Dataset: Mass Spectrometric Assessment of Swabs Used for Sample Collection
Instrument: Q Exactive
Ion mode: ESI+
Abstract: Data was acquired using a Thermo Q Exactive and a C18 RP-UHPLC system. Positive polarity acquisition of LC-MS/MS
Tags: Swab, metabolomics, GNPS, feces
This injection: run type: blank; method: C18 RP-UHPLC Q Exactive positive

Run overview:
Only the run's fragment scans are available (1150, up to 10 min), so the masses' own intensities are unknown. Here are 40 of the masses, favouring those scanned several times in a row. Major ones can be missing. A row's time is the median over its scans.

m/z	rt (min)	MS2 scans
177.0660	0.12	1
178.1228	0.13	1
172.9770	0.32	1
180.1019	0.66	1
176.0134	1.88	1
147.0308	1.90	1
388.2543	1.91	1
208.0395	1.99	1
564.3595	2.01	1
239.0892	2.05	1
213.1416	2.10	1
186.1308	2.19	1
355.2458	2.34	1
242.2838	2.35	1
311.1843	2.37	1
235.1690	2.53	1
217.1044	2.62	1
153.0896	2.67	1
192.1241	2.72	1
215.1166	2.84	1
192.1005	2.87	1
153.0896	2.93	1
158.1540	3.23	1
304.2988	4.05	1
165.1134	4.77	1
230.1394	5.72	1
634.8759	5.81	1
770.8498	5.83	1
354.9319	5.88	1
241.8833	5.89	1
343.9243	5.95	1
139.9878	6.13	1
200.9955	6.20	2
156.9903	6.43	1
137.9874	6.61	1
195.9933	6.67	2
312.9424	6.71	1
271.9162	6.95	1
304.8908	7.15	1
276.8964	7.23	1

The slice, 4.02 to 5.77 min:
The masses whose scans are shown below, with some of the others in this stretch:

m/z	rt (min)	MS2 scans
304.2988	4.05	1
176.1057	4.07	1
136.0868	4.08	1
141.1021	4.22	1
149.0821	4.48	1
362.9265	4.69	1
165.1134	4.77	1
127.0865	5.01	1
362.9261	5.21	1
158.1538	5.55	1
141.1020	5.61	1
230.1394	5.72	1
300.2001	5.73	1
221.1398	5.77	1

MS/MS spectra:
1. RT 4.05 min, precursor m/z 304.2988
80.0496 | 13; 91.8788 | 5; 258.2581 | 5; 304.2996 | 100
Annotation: The ion is C21H38N+. (p = 0.95). Class: Pyridines and derivatives.
Peak formulas, by exact mass: 80.0496 C5H6N+; 304.2996 C21H38N+ (precursor)

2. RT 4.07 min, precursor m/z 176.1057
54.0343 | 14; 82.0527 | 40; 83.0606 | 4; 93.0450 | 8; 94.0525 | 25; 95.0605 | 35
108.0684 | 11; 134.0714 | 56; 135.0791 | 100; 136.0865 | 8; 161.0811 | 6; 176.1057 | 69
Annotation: Fragments with one fitting formula: 136.0865 C7H10N3+, 134.0714 C7H8N3+, 54.0343 C3H4N+.

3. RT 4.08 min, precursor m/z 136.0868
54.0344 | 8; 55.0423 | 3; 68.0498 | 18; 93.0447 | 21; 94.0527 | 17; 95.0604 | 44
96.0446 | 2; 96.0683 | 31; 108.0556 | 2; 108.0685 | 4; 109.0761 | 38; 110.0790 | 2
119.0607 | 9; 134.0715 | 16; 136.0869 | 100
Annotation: The ion is C7H10N3+. (p = 1.00).
Peak formulas, by exact mass: 54.0344 C3H4N+ (C4H6N2 lost); 68.0498 C4H6N+ (C3H4N2 lost); 93.0447 C5H5N2+ (C2H5N lost); 94.0527 C5H6N2+•; 95.0604 C5H7N2+ (C2H3N lost); 108.0556 C5H6N3+ (C2H4 lost); 109.0761 C6H9N2+ (HCN lost); 119.0607 C7H7N2+ (NH3 lost); 136.0869 C7H10N3+ (precursor)

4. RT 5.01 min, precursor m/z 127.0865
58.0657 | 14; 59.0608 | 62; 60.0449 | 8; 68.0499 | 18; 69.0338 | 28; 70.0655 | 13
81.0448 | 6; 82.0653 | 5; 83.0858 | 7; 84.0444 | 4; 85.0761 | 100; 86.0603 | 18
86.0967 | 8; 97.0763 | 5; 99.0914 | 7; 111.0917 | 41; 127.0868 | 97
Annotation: The ion is C6H11N2O+. (p = 1.00).
Peak formulas, by exact mass: 58.0657 C3H8N+ (C3H3NO lost); 59.0608 C2H7N2+ (C4H4O lost); 60.0449 C2H6NO+ (C4H5N lost); 68.0499 C4H6N+ (C2H5NO lost); 69.0338 C4H5O+ (C2H6N2 lost); 70.0655 C4H8N+ (C2H3NO lost); 81.0448 C4H5N2+ (C2H6O lost); 82.0653 C5H8N+ (CH3NO lost); 84.0444 C4H6NO+ (C2H5N lost); 85.0761 C4H9N2+ (C2H2O lost); 86.0603 C4H8NO+ (C2H3N lost); 97.0763 C5H9N2+ (CH2O lost); 99.0914 C5H11N2+ (CO lost); 127.0868 C6H11N2O+ (precursor)

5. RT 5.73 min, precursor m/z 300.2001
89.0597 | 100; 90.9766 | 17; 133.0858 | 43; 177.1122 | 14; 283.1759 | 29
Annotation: Best structure, with high confidence: Hexaethylene glycol, OCCOCCOCCOCCOCCOCCO (C12H26O7, [M+NH4]+). (p = 0.92). Class: Organooxygen compounds.
Structure candidates for C12H26O7 [M+NH4]+, most likely first: Hexaethylene glycol, OCCOCCOCCOCCOCCOCCO (0.92); not listed (0.08)
Peak formulas, by exact mass: 89.0597 C4H9O2+ from *CCOCCO; 133.0858 C6H13O3+ from *CCOCCOCCO; 283.1759 C12H27O7+ (NH3 lost)

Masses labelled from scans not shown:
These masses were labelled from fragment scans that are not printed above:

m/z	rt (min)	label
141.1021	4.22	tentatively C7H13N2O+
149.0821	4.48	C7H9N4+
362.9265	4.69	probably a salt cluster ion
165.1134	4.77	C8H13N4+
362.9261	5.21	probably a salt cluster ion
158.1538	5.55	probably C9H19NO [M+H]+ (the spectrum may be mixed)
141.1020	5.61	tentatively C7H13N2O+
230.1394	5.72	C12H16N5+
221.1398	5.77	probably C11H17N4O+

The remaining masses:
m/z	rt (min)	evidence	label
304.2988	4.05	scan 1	C21H38N+
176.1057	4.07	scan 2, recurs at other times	unknown (perhaps background, or a peak's tail)
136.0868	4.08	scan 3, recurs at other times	C7H10N3+ (perhaps background, or a peak's tail)
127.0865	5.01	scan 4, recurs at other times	C6H11N2O+ (perhaps background, or a peak's tail)
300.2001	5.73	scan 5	Hexaethylene glycol, C12H26O7 [M+NH4]+, usually a lab contaminant